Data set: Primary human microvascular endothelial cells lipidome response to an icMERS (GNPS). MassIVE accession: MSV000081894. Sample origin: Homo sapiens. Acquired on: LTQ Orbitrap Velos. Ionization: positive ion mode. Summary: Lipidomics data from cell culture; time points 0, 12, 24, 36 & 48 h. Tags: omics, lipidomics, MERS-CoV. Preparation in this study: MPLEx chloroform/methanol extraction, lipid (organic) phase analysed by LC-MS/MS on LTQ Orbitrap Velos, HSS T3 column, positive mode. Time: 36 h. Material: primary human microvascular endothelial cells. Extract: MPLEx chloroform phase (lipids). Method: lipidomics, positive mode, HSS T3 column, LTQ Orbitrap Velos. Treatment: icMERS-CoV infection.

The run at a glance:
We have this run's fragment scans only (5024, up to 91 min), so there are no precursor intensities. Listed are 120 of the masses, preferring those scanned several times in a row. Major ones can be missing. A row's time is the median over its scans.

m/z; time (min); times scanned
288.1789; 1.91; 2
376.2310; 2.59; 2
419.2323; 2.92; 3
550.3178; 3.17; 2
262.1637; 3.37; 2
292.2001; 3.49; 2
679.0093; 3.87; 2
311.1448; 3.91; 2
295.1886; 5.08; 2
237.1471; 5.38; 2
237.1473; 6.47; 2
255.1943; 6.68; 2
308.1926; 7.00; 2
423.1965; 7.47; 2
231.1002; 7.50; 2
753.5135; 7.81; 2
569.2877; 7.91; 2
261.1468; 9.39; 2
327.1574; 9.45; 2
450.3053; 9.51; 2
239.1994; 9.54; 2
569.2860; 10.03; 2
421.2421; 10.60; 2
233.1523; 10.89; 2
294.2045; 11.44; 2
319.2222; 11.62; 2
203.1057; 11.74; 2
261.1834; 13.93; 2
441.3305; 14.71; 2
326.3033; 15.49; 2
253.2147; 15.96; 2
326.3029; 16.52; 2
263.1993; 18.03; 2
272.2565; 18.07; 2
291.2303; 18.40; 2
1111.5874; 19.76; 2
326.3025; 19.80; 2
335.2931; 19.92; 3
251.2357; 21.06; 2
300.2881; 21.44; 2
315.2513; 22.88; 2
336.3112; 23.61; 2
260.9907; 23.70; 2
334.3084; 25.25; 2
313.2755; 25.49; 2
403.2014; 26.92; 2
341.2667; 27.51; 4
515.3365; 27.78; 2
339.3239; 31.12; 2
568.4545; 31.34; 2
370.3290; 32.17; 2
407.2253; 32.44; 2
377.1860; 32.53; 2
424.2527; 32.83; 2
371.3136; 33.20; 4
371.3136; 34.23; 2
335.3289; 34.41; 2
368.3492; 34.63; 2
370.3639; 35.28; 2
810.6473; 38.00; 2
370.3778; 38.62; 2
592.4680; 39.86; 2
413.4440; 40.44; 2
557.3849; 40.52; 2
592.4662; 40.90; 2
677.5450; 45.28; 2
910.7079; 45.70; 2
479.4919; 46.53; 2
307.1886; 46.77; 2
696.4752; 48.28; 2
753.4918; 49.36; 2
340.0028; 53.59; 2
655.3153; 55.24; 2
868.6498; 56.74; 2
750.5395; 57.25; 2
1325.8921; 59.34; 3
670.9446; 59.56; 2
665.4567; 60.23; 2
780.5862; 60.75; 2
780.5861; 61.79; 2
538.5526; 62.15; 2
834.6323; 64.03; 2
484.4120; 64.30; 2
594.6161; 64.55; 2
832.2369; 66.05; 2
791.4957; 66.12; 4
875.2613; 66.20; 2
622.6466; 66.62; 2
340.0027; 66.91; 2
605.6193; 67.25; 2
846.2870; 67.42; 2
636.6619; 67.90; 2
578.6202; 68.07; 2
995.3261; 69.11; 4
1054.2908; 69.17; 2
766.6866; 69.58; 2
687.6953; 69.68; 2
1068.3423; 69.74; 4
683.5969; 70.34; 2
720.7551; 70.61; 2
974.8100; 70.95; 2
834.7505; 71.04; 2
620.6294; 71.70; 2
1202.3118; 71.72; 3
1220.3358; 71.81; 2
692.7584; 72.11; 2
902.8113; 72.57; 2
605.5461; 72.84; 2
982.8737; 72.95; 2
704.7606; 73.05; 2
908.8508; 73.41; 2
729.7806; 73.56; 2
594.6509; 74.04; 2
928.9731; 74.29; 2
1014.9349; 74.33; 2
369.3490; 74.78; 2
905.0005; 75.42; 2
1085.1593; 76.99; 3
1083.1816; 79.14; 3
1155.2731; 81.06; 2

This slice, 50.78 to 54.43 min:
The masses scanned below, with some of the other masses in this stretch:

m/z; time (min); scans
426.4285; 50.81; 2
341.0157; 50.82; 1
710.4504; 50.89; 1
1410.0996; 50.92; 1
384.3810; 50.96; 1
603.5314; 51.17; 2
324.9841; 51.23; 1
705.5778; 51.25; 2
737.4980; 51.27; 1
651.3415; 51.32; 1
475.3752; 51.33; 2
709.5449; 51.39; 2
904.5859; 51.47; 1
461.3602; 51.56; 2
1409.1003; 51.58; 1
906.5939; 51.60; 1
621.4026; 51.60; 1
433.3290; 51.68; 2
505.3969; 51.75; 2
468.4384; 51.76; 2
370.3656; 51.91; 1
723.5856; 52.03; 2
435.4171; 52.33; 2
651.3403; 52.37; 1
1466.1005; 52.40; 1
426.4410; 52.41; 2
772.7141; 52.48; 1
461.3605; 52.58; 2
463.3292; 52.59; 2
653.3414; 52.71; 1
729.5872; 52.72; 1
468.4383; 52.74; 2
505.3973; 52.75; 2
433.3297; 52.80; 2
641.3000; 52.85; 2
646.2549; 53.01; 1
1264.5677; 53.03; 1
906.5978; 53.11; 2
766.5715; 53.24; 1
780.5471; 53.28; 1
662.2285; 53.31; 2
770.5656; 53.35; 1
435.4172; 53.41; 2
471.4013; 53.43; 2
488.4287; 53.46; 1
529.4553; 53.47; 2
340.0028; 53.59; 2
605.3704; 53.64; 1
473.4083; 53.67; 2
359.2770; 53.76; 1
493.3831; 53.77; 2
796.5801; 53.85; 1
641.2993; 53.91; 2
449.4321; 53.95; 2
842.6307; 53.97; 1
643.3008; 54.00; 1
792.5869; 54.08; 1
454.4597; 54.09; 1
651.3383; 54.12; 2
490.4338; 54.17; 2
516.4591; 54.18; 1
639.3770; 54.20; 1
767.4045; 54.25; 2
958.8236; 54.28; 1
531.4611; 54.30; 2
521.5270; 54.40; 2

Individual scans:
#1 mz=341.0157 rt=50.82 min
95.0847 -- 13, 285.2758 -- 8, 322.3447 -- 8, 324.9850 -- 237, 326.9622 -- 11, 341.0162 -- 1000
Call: Fragments with one fitting formula: 95.0847 C7H11+. Ranked ion formulas (unconfirmed): C14H14ClN2O2S2+ 0.26; C10H13O11S+ 0.12.

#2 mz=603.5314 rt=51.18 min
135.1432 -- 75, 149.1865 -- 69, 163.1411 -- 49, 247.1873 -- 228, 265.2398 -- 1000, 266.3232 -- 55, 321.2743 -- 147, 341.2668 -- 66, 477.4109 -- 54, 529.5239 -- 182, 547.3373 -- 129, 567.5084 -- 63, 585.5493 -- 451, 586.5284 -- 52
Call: Ion formula probably C39H71O4+.

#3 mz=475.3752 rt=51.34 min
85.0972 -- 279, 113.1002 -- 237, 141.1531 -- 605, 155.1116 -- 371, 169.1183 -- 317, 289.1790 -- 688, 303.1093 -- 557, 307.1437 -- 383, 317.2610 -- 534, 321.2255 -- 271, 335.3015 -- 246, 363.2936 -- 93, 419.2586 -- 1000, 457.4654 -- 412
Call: Ion formula probably C30H51O4+. This scan alone may not settle the call. Some main peaks are unassigned, so the spectrum may be mixed.

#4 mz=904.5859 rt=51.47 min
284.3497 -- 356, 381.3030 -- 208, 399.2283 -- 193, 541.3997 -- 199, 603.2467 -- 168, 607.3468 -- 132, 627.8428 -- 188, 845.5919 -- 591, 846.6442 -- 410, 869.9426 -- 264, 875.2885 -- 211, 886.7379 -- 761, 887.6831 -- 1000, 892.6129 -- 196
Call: Ion formula probably C47H87NO13P+. Some main peaks are unassigned, so the spectrum may be mixed.

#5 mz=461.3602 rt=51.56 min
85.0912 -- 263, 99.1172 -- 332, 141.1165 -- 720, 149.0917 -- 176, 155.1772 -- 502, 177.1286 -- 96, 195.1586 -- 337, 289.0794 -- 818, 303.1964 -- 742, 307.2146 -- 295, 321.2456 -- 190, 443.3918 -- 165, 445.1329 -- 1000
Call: Ion formula probably C29H49O4+. This scan alone may not settle the call. Some main peaks are unassigned, so the spectrum may be mixed.

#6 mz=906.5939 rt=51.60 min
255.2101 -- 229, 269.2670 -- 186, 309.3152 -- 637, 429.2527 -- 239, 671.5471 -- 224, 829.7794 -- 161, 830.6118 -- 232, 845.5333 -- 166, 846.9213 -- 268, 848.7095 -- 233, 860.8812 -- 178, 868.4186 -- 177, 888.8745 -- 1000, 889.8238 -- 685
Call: Ion formula probably C47H87NO13P+. The selected precursor is its M+2 isotope peak.

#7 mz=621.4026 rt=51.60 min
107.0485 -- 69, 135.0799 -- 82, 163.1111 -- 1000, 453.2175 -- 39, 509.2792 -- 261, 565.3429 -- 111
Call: Fragments with one fitting formula: 163.1111 C11H15O+, 135.0799 C9H11O+, 107.0485 C7H7O+.

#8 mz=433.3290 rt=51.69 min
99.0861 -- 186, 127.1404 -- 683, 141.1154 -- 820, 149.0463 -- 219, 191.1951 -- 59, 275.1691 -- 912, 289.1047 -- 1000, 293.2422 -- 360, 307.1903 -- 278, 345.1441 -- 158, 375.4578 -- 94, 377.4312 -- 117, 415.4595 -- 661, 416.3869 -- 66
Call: Ion formula probably C27H45O4+. Some main peaks are unassigned, so the spectrum may be mixed.

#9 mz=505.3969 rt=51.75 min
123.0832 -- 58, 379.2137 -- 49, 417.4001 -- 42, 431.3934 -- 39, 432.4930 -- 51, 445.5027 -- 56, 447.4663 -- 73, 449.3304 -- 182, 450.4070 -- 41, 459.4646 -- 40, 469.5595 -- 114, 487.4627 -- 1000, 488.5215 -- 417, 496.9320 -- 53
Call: Ion formula probably C30H53N2O4+. This scan alone may not settle the call.

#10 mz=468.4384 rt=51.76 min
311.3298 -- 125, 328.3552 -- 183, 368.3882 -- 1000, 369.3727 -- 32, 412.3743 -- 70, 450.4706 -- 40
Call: Tentatively CCCCCCCCCCCCCCCCCC(=O)OCCN1C(C)(C)CC(O)CC1(C)C or a related isomer (C29H57NO3, [M+H]+). This scan alone may not settle the call.
Assigned peaks: 368.3882 = C24H50NO+; 328.3552 = C21H46NO+; 311.3298 = C21H43O+

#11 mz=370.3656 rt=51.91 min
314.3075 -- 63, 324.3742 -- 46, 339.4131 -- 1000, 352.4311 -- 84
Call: Ion formula probably C23H48NO2+.

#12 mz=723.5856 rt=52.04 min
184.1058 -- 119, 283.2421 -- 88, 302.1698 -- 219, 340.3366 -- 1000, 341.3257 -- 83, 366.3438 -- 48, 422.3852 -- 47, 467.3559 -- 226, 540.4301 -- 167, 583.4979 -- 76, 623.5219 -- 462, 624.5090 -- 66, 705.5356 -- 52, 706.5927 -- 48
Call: Ion formula probably C42H79N2O7+. This scan alone may not settle the call.

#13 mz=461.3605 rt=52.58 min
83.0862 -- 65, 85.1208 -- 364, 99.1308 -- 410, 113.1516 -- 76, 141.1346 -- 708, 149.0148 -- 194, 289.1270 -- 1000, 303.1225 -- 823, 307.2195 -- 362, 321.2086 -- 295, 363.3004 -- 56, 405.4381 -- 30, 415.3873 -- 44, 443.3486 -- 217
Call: Composition C29H49O4+; not identified further. This scan alone may not settle the call. Some main peaks are unassigned, so the spectrum may be mixed.

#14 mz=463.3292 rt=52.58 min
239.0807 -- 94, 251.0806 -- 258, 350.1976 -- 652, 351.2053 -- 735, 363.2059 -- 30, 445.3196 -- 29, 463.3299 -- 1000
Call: Tentatively 1,4-bis(octylamino)anthracene-9,10-dione, CCCCCCCCNc1ccc(NCCCCCCCC)c2c1C(=O)c1ccccc1C2=O or a related isomer (C30H42N2O2, [M+H]+). Class: Anthracenes.
Ranked candidates for C30H42N2O2 [M+H]+: 1,4-bis(octylamino)anthracene-9,10-dione, CCCCCCCCNc1ccc(NCCCCCCCC)c2c1C(=O)c1ccccc1C2=O: 26%; 1,4-bis(2-ethylhexylamino)anthracene-9,10-dione, CCCCC(CC)CNc1ccc(NCC(CC)CCCC)c2c1C(=O)c1ccccc1C2=O: 26%; not listed: 48%
Assigned peaks: 463.3299 = precursor; 363.2059 = C23H27N2O2+; 351.2053 = C22H27N2O2+; 350.1976 = C22H26N2O2+•; 251.0806 = C15H11N2O2+; 239.0807 = C14H11N2O2+

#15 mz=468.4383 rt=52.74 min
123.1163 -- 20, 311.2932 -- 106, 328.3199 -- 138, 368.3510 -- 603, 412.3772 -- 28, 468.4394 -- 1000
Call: [M+H]+ of C29H57NO3; probably CCCCCCCCCCCCCCCCCC(=O)OCCN1C(C)(C)CC(O)CC1(C)C or a near isomer. Class: Fatty Acyls.
Assigned peaks: 468.4394 = precursor; 412.3772 = C25H50NO3+ (loss of C4H8); 368.3510 = C23H46NO2+; 328.3199 = C20H42NO2+; 311.2932 = C20H39O2+

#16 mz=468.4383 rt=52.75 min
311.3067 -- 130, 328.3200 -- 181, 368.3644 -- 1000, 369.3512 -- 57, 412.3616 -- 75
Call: Tentatively CCCCCCCCCCCCCCCCCC(=O)OCCN1C(C)(C)CC(O)CC1(C)C or a related isomer (C29H57NO3, [M+H]+). This scan alone may not settle the call.
Assigned peaks: 369.3512 = C27H45+; 328.3200 = C20H42NO2+

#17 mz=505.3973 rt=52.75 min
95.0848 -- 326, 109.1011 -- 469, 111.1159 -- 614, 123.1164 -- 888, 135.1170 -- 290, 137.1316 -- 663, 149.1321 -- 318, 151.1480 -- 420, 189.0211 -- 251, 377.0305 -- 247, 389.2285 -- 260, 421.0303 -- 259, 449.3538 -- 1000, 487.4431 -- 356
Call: Fragments with one fitting formula: 151.1480 C11H19+, 149.1321 C11H17+, 137.1316 C10H17+, 123.1164 C9H15+, 111.1159 C8H15+, 109.1011 C8H13+, 95.0848 C7H11+.

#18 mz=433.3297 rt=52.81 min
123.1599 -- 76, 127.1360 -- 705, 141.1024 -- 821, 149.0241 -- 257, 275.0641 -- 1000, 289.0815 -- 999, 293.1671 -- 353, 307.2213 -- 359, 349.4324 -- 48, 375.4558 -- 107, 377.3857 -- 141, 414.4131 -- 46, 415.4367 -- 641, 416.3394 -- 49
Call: Composition C27H45O4+; not identified further. This scan alone may not settle the call. Some main peaks are unassigned, so the spectrum may be mixed.

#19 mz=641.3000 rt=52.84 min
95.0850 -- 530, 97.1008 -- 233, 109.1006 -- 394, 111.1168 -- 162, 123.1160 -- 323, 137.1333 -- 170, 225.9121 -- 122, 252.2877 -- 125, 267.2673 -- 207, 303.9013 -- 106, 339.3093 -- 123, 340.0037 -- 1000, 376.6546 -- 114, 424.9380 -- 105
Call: Fragments with one fitting formula: 123.1160 C9H15+, 111.1168 C8H15+, 109.1006 C8H13+, 97.1008 C7H13+, 95.0850 C7H11+.

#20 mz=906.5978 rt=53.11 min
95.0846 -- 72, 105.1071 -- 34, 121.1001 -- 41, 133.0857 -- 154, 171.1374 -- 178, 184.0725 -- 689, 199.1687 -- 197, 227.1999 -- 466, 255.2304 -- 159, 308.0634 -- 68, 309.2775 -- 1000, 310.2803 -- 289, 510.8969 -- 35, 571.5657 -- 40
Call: Ion formula probably C47H89NO13P+. This scan alone may not settle the call.
Assigned peaks: 309.2775 = C20H37O2+; 255.2304 = C16H31O2+; 227.1999 = C14H27O2+; 199.1687 = C12H23O2+; 184.0725 = C5H15NO4P+; 171.1374 = C10H19O2+; 121.1001 = C9H13+; 95.0846 = C7H11+

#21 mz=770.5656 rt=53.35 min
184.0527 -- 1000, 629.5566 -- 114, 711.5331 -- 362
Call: Ion formula probably C43H81NO8P+.

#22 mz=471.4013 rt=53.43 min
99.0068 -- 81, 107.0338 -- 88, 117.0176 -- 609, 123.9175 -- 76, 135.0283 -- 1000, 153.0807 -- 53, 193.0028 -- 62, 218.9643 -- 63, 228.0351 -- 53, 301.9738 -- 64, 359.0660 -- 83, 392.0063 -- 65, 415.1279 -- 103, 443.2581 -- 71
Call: Ion formula probably C28H55O5+. This scan alone may not settle the call.
Assigned peaks: 135.0283 = C4H7O5+; 117.0176 = C4H5O4+; 107.0338 = C3H7O4+; 99.0068 = C4H3O3+

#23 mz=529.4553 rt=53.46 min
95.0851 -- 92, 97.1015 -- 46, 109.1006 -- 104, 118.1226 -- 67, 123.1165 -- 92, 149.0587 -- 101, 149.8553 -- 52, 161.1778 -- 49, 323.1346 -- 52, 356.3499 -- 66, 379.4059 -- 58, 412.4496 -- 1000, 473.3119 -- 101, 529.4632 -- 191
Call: Ion formula probably C30H61N2O5+. Another ion of the same compound would help confirm this.
Assigned peaks: 412.4496 = C27H58NO+; 356.3499 = C22H46NO2+; 149.0587 = C9H9O2+; 123.1165 = C9H15+; 118.1226 = C6H16NO+; 109.1006 = C8H13+; 97.1015 = C7H13+; 95.0851 = C7H11+

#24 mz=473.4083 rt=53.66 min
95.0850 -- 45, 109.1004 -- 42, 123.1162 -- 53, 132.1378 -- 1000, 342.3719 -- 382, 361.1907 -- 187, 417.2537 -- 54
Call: Ranked ion formulas (unconfirmed): C30H53N2O2+ 0.64. If right, neutral C30H52N2O2, [M+H]+. Under C30H53N2O2+: fragment formulas: 342.3719 C22H48NO+, 132.1378 C7H18NO+, 123.1162 C9H15+, 109.1004 C8H13+, 95.0850 C7H11+.

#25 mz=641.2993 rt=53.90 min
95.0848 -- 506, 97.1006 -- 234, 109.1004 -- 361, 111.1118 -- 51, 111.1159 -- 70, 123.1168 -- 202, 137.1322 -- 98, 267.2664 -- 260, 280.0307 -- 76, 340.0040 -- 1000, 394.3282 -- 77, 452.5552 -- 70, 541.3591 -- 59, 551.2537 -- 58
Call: Fragments with one fitting formula: 137.1322 C10H17+, 123.1168 C9H15+, 111.1159 C8H15+, 109.1004 C8H13+, 97.1006 C7H13+, 95.0848 C7H11+.

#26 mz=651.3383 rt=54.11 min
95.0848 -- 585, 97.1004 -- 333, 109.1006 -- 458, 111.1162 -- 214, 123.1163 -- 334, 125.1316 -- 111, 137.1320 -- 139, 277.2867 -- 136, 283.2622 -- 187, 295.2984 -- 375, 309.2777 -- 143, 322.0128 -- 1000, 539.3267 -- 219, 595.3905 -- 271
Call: Fragments with one fitting formula: 137.1320 C10H17+, 125.1316 C9H17+, 123.1163 C9H15+, 111.1162 C8H15+, 109.1006 C8H13+, 97.1004 C7H13+, 95.0848 C7H11+.

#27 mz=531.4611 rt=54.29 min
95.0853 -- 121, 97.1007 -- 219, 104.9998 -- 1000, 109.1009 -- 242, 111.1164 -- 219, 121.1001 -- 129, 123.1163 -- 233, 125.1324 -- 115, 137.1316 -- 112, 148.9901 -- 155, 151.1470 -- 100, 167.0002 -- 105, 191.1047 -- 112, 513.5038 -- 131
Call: Fragments with one fitting formula: 151.1470 C11H19+, 137.1316 C10H17+, 125.1324 C9H17+, 123.1163 C9H15+, 121.1001 C9H13+, 111.1164 C8H15+, 109.1009 C8H13+, 97.1007 C7H13+, 95.0853 C7H11+.

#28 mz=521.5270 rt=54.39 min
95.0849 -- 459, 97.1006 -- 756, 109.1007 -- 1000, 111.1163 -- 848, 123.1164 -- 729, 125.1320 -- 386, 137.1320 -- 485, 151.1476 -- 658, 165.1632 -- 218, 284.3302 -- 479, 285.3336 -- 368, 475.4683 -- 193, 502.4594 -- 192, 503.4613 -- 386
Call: Ion formula probably C35H69O2+. This scan alone may not settle the call.
Assigned peaks: 165.1632 = C12H21+; 151.1476 = C11H19+; 137.1320 = C10H17+; 125.1320 = C9H17+; 123.1164 = C9H15+; 111.1163 = C8H15+; 109.1007 = C8H13+; 97.1006 = C7H13+; 95.0849 = C7H11+

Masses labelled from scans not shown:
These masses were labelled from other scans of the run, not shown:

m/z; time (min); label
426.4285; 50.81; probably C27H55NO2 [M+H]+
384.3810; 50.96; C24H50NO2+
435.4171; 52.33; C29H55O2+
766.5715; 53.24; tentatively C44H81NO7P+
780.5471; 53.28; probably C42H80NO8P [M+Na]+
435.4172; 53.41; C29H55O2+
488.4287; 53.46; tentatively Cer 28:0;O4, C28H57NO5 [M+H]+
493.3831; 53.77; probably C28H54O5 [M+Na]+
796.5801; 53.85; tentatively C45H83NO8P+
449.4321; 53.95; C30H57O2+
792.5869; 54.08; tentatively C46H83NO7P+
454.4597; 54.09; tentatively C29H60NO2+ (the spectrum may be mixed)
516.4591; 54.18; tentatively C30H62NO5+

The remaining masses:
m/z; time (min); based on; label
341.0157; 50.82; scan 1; no label
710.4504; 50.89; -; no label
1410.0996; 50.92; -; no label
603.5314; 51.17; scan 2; tentatively C39H71O4+
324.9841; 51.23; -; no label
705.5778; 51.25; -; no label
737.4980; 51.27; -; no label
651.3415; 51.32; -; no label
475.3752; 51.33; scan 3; tentatively C30H51O4+ (the spectrum may be mixed)
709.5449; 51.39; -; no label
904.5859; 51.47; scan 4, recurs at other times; tentatively C47H87NO13P+ (the spectrum may be mixed) (perhaps background, or a peak's tail)
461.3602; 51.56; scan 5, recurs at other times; tentatively C29H49O4+ (the spectrum may be mixed) (perhaps background, or a peak's tail)
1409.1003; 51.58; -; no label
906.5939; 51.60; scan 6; perhaps an isotope peak of C47H87NO13P+
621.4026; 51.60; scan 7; no label
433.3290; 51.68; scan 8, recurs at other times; tentatively C27H45O4+ (the spectrum may be mixed) (perhaps background, or a peak's tail)
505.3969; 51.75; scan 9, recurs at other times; tentatively C30H53N2O4+ (perhaps background, or a peak's tail)
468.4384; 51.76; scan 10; tentatively CCCCCCCCCCCCCCCCCC(=O)OCCN1C(C)(C)CC(O)CC1(C)C or an isomer, C29H57NO3 [M+H]+, usually a lab contaminant
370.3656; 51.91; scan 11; tentatively C23H48NO2+
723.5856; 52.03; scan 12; tentatively C42H79N2O7+
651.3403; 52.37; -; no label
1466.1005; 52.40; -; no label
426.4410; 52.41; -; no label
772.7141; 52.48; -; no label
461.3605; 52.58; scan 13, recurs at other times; probably C29H49O4+ (the spectrum may be mixed) (perhaps background, or a peak's tail)
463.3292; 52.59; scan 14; tentatively 1,4-bis(octylamino)anthracene-9,10-dione or an isomer, C30H42N2O2 [M+H]+, usually a lab contaminant
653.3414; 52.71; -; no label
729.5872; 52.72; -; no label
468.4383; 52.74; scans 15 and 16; likely CCCCCCCCCCCCCCCCCC(=O)OCCN1C(C)(C)CC(O)CC1(C)C or an isomer, C29H57NO3 [M+H]+, usually a lab contaminant
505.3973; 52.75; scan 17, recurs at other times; no label (perhaps background, or a peak's tail)
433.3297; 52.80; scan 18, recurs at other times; probably C27H45O4+ (the spectrum may be mixed) (perhaps background, or a peak's tail)
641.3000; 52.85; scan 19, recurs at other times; no label (perhaps background, or a peak's tail)
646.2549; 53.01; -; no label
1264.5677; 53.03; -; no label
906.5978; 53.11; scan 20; tentatively C47H89NO13P+
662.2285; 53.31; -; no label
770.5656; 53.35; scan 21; tentatively C43H81NO8P+
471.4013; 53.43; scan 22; tentatively C28H55O5+
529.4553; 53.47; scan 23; tentatively C30H61N2O5+
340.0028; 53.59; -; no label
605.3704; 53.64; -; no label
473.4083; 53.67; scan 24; no label
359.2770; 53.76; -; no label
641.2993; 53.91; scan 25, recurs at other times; no label (perhaps background, or a peak's tail)
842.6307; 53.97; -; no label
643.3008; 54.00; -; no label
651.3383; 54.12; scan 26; no label
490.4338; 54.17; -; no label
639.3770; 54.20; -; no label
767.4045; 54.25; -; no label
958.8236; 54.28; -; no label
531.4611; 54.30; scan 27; no label
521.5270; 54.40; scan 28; tentatively C35H69O2+